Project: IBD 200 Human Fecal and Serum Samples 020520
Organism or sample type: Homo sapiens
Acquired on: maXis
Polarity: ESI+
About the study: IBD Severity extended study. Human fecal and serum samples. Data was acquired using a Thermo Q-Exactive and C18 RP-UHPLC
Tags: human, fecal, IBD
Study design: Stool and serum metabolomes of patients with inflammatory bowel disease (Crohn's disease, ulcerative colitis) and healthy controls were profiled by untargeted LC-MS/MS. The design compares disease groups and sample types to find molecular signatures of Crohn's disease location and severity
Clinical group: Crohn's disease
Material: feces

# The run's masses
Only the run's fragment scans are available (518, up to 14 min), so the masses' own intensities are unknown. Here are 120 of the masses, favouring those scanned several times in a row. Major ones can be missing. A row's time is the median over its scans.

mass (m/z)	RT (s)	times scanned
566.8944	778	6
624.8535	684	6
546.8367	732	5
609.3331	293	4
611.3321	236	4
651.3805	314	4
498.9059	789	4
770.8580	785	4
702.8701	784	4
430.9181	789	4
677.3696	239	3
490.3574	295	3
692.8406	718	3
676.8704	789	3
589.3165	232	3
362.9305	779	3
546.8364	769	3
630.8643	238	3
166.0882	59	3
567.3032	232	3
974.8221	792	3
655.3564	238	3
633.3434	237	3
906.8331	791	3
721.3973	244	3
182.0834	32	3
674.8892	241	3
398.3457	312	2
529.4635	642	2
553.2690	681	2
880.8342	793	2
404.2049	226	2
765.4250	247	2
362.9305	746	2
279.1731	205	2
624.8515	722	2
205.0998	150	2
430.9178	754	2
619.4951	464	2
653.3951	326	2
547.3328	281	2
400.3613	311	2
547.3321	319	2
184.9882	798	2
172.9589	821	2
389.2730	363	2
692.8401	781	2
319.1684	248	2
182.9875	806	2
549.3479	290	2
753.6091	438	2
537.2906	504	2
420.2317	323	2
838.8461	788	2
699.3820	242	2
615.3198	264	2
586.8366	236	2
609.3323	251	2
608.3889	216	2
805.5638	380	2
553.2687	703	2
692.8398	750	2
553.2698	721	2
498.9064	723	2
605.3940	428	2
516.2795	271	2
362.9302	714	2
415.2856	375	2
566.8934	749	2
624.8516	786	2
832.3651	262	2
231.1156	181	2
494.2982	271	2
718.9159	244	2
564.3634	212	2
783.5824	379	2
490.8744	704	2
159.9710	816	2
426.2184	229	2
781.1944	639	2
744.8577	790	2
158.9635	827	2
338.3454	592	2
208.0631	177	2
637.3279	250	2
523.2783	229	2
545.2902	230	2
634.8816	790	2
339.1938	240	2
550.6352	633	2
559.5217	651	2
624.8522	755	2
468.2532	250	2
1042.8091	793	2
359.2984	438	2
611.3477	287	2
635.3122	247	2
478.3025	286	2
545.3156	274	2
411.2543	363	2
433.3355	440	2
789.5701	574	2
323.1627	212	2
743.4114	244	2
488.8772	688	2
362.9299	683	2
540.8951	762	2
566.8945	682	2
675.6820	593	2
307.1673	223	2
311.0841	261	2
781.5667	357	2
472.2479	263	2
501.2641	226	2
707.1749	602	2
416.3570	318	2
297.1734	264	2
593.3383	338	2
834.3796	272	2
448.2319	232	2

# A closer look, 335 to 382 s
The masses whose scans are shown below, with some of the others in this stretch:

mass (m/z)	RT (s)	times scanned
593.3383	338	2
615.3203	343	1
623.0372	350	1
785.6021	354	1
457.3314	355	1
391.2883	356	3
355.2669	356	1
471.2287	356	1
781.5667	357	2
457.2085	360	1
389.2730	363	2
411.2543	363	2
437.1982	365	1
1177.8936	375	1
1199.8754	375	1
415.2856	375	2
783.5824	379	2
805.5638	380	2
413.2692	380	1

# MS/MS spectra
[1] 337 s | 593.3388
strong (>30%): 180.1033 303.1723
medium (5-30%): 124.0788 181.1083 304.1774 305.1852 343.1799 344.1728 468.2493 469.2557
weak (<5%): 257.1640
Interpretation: Tentatively Urobilinogen, CCC1=C(C)C(Cc2[nH]c(Cc3[nH]c(CC4NC(=O)C(C)=C4CC)c(C)c3CCC(=O)O)c(CCC(=O)O)c2C)NC1=O (C33H44N4O6, [M+H]+). A better scan would help confirm this. Estimated probability 0.53.
Possible structures for C33H44N4O6 [M+H]+ (probability):
- Urobilinogen, CCC1=C(C)C(Cc2[nH]c(Cc3[nH]c(CC4NC(=O)C(C)=C4CC)c(C)c3CCC(=O)O)c(CCC(=O)O)c2C)NC1=O: 0.53
- CCC1=C(C)C(Cc2[nH]c(Cc3[nH]c(CC4NC(=O)C(CC)=C4C)c(C)c3CCC(=O)O)c(CCC(=O)O)c2C)NC1=O: 0.04
- something else: 0.43

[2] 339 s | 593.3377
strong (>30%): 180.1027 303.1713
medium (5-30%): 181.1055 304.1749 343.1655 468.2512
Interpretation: Tentatively Urobilinogen, CCC1=C(C)C(Cc2[nH]c(Cc3[nH]c(CC4NC(=O)C(C)=C4CC)c(C)c3CCC(=O)O)c(CCC(=O)O)c2C)NC1=O (C33H44N4O6, [M+H]+). Estimated probability 0.56. Class: Tetrapyrroles and derivatives. A better scan would help confirm this.
Possible structures for C33H44N4O6 [M+H]+ (probability):
- Urobilinogen, CCC1=C(C)C(Cc2[nH]c(Cc3[nH]c(CC4NC(=O)C(C)=C4CC)c(C)c3CCC(=O)O)c(CCC(=O)O)c2C)NC1=O: 0.56
- CCC1=C(C)C(Cc2[nH]c(Cc3[nH]c(CC4NC(=O)C(CC)=C4C)c(C)c3CCC(=O)O)c(CCC(=O)O)c2C)NC1=O: 0.05
- something else: 0.39

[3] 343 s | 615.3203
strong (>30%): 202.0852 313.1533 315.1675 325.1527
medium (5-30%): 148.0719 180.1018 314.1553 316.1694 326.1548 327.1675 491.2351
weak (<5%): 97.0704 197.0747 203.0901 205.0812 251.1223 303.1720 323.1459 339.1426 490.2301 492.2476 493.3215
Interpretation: Tentatively Urobilinogen, CCC1=C(C)C(Cc2[nH]c(Cc3[nH]c(CC4NC(=O)C(C)=C4CC)c(C)c3CCC(=O)O)c(CCC(=O)O)c2C)NC1=O (C33H44N4O6, [M+Na]+). Estimated probability 0.55.
Possible structures for C33H44N4O6 [M+Na]+ (probability):
- Urobilinogen, CCC1=C(C)C(Cc2[nH]c(Cc3[nH]c(CC4NC(=O)C(C)=C4CC)c(C)c3CCC(=O)O)c(CCC(=O)O)c2C)NC1=O: 0.55
- CCC1=C(C)C(Cc2[nH]c(Cc3[nH]c(CC4NC(=O)C(CC)=C4C)c(C)c3CCC(=O)O)c(CCC(=O)O)c2C)NC1=O: 0.16
- something else: 0.29

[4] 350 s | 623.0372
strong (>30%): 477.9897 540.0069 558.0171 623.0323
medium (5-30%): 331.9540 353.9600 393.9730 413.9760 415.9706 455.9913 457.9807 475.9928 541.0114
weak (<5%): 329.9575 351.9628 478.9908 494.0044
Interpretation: Likely inorganic or metal-containing ion. A better scan would help confirm this. Estimated probability 0.74.

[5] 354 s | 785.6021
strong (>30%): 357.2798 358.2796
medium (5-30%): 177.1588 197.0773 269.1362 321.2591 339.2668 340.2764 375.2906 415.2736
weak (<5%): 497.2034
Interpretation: Ion formula probably C48H81O8+. A better scan would help confirm this. Estimated probability 0.69.

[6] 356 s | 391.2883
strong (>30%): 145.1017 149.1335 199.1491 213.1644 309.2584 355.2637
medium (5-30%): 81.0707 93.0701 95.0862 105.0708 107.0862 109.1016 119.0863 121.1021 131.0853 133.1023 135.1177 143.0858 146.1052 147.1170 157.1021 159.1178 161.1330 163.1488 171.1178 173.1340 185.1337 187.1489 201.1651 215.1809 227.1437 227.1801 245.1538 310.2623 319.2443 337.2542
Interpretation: Tentatively 12-Ketolithocholic acid, CC(CCC(=O)O)C1CCC2C3CCC4CC(O)CCC4(C)C3CC(=O)C12C (C24H38O4, [M+H]+). Estimated probability 0.56. Class: Steroids and steroid derivatives.
Possible structures for C24H38O4 [M+H]+ (probability):
- 12-Ketolithocholic acid, CC(CCC(=O)O)C1CCC2C3CCC4CC(O)CCC4(C)C3CC(=O)C12C: 0.56
- CC(CC(O)C(=O)O)C1CCC2C3CCC4CCCCC4(C)C3CC(=O)C12C: 0.05
- 7beta-Hydroxy-12-oxo-5beta-cholan-24-oic Acid, CC(CCC(=O)O)C1CCC2C3C(O)CC4CCCCC4(C)C3CC(=O)C12C: 0.04
- something else: 0.35

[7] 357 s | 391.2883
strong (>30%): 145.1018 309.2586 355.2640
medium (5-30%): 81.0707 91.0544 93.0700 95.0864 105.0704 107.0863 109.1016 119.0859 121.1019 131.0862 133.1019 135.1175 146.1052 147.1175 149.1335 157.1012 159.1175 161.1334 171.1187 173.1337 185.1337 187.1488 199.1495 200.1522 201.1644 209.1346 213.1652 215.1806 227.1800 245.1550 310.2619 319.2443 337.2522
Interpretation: Tentatively 12-Ketolithocholic acid, CC(CCC(=O)O)C1CCC2C3CCC4CC(O)CCC4(C)C3CC(=O)C12C (C24H38O4, [M+H]+). Estimated probability 0.56. Class: Steroids and steroid derivatives.
Possible structures for C24H38O4 [M+H]+ (probability):
- 12-Ketolithocholic acid, CC(CCC(=O)O)C1CCC2C3CCC4CC(O)CCC4(C)C3CC(=O)C12C: 0.56
- CC(CC(O)C(=O)O)C1CCC2C3CCC4CCCCC4(C)C3CC(=O)C12C: 0.05
- 7beta-Hydroxy-12-oxo-5beta-cholan-24-oic Acid, CC(CCC(=O)O)C1CCC2C3C(O)CC4CCCCC4(C)C3CC(=O)C12C: 0.04
- something else: 0.35

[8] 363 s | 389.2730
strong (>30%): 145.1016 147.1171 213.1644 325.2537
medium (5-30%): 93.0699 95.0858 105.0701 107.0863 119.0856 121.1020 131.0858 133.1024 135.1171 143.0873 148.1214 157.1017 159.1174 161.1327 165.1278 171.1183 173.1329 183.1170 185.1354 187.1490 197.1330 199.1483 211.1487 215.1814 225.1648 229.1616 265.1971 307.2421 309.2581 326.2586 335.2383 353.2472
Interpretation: Tentatively 3,12-Diketocholanic acid, CC(CCC(=O)O)C1CCC2C3CCC4CC(=O)CCC4(C)C3CC(=O)C12C (C24H36O4, [M+H]+). Estimated probability 0.68. Class: Steroids and steroid derivatives.
Possible structures for C24H36O4 [M+H]+ (probability):
- 3,12-Diketocholanic acid, CC(CCC(=O)O)C1CCC2C3CCC4CC(=O)CCC4(C)C3CC(=O)C12C: 0.68
- 7,12-Dioxo-5beta-cholan-24-oic acid, CC(CCC(=O)O)C1CCC2C3C(=O)CC4CCCCC4(C)C3CC(=O)C12C: 0.03
- something else: 0.29

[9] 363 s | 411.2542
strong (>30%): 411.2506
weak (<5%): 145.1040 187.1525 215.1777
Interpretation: Elutes with scan 8, and together they fit one molecule, C24H36O4, as [M+H]+ there and [M+Na]+ here. That would make the ion C24H36NaO4+.

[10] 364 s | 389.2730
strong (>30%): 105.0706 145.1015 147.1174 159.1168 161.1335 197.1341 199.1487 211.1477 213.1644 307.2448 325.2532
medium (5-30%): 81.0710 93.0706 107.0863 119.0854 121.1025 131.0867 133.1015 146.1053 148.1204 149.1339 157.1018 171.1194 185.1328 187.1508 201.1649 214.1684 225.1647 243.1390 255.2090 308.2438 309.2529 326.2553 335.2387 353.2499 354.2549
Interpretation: Tentatively 3,12-Diketocholanic acid, CC(CCC(=O)O)C1CCC2C3CCC4CC(=O)CCC4(C)C3CC(=O)C12C (C24H36O4, [M+H]+). Estimated probability 0.67. Class: Steroids and steroid derivatives.
Possible structures for C24H36O4 [M+H]+ (probability):
- 3,12-Diketocholanic acid, CC(CCC(=O)O)C1CCC2C3CCC4CC(=O)CCC4(C)C3CC(=O)C12C: 0.67
- 7,12-Dioxo-5beta-cholan-24-oic acid, CC(CCC(=O)O)C1CCC2C3C(=O)CC4CCCCC4(C)C3CC(=O)C12C: 0.03
- something else: 0.30

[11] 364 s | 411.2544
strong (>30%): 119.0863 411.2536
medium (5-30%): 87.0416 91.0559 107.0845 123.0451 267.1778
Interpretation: Elutes with scan 8, and together they fit one molecule, C24H36O4, as [M+H]+ there and [M+Na]+ here. So this ion is probably C24H36NaO4+.

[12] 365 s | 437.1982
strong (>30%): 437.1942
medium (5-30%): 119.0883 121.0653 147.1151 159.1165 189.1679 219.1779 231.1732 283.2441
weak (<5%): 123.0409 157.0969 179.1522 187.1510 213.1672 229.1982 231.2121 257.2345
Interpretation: Ion formula probably C24H30NaO6+. A better scan would help confirm this.

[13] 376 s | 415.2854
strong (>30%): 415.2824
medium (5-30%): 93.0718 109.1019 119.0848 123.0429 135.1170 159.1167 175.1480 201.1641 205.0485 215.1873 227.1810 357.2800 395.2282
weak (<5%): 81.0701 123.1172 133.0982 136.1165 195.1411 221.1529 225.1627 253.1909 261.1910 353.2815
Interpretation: Ion C24H40NaO4+, likely [M+Na]+ of C24H40O4; structure open. A better scan would help confirm this. Estimated probability 0.77.

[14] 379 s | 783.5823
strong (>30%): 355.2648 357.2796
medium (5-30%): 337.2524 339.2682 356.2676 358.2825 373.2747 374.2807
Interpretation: Tentatively CC(CCC(=O)O)C1CCC2C3C(O)CC4CC(OC(=O)CCC(C)C5CCC6C7C(O)CC8CC(O)CCC8(C)C7CC(O)C56C)CCC4(C)C3CCC12C or a related isomer (C48H78O8, [M+H]+). Estimated probability 0.52.
Possible structures for C48H78O8 [M+H]+ (probability):
- CC(CCC(=O)O)C1CCC2C3C(O)CC4CC(OC(=O)CCC(C)C5CCC6C7C(O)CC8CC(O)CCC8(C)C7CC(O)C56C)CCC4(C)C3CCC12C: 0.38
- CC(CCC(=O)OC1CCC2(C)C(C1)CC(O)C1C2CC(O)C2(C)C(C(C)CCC(=O)O)CCC12)C1CCC2C3CCC4CC(O)CCC4(C)C3CC(O)C12C: 0.10
- CC(CCC(=O)OC1CCC2(C)C(C1)CC(O)C1C2CC(O)C2(C)C(C(C)CCC(=O)O)CCC12)C1CCC2C3C(O)CC4CC(O)CCC4(C)C3CCC12C: 0.07
- something else: 0.45

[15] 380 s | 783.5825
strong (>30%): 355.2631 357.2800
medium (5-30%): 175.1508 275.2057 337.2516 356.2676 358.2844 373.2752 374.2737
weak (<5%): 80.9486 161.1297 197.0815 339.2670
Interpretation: Tentatively CC(CCC(=O)O)C1CCC2C3C(O)CC4CC(OC(=O)CCC(C)C5CCC6C7C(O)CC8CC(O)CCC8(C)C7CC(O)C56C)CCC4(C)C3CCC12C or a related isomer (C48H78O8, [M+H]+). Estimated probability 0.51.
Possible structures for C48H78O8 [M+H]+ (probability):
- CC(CCC(=O)O)C1CCC2C3C(O)CC4CC(OC(=O)CCC(C)C5CCC6C7C(O)CC8CC(O)CCC8(C)C7CC(O)C56C)CCC4(C)C3CCC12C: 0.38
- CC(CCC(=O)OC1CCC2(C)C(C1)CC(O)C1C2CC(O)C2(C)C(C(C)CCC(=O)O)CCC12)C1CCC2C3CCC4CC(O)CCC4(C)C3CC(O)C12C: 0.10
- CC(CCC(=O)OC1CCC2(C)C(C1)CC(O)C1C2CC(O)C2(C)C(C(C)CCC(=O)O)CCC12)C1CCC2C3C(O)CC4CC(O)CCC4(C)C3CCC12C: 0.07
- something else: 0.45

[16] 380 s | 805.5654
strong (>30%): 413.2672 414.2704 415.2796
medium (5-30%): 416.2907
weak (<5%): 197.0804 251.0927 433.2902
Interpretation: Comes out with scan 14, and together they fit one molecule, C48H78O8, as [M+H]+ there and [M+Na]+ here. So this ion is probably C48H78NaO8+.

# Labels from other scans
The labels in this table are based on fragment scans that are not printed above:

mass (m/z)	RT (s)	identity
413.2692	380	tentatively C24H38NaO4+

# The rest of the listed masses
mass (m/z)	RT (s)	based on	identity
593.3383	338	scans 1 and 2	tentatively Urobilinogen, C33H44N4O6 [M+H]+
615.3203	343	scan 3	tentatively Urobilinogen, C33H44N4O6 [M+Na]+
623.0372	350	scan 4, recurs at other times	probably an inorganic or metal-containing ion (perhaps background, or a peak's tail)
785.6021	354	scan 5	tentatively C48H81O8+
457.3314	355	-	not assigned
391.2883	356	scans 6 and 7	tentatively 12-Ketolithocholic acid, C24H38O4 [M+H]+
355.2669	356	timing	probably [M+H-2H2O]+ of the molecule that gives 391.2883 (tentatively 12-Ketolithocholic acid)
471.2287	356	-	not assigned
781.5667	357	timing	probably [2M+H]+ of the molecule that gives 391.2883 (tentatively 12-Ketolithocholic acid)
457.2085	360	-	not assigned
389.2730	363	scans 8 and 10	tentatively 3,12-Diketocholanic acid, C24H36O4 [M+H]+
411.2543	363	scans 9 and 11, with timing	probably [M+Na]+ of the molecule that gives 389.2730 (tentatively 3,12-Diketocholanic acid)
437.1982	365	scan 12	tentatively C24H30NaO6+
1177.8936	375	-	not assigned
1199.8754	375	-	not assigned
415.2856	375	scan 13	probably C24H40O4 [M+Na]+
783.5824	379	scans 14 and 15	tentatively CC(CCC(=O)O)C1CCC2C3C(O)CC4CC(OC(=O)CCC(C)C5CCC6C7C(O)CC8CC(O)CCC8(C)C7CC(O)C56C)CCC4(C)C3CCC12C or an isomer, C48H78O8 [M+H]+
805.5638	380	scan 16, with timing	probably [M+Na]+ of the molecule that gives 783.5824 (C48H78O8)

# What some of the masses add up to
- At 356 s, 3 masses probably come from one molecule, tentatively 12-Ketolithocholic acid (C24H38O4): 391.2883 [M+H]+, 355.2669 [M+H-2H2O]+ and 781.5667 [2M+H]+.
- At 363 s, 2 masses probably come from one molecule, tentatively 3,12-Diketocholanic acid (C24H36O4): 389.2730 [M+H]+ and 411.2543 [M+Na]+.
- At 379 s, 2 masses probably come from one molecule, tentatively CC(CCC(=O)O)C1CCC2C3C(O)CC4CC(OC(=O)CCC(C)C5CCC6C7C(O)CC8CC(O)CCC8(C)C7CC(O)C56C)CCC4(C)C3CCC12C or an isomer (C48H78O8): 783.5824 [M+H]+ and 805.5638 [M+Na]+.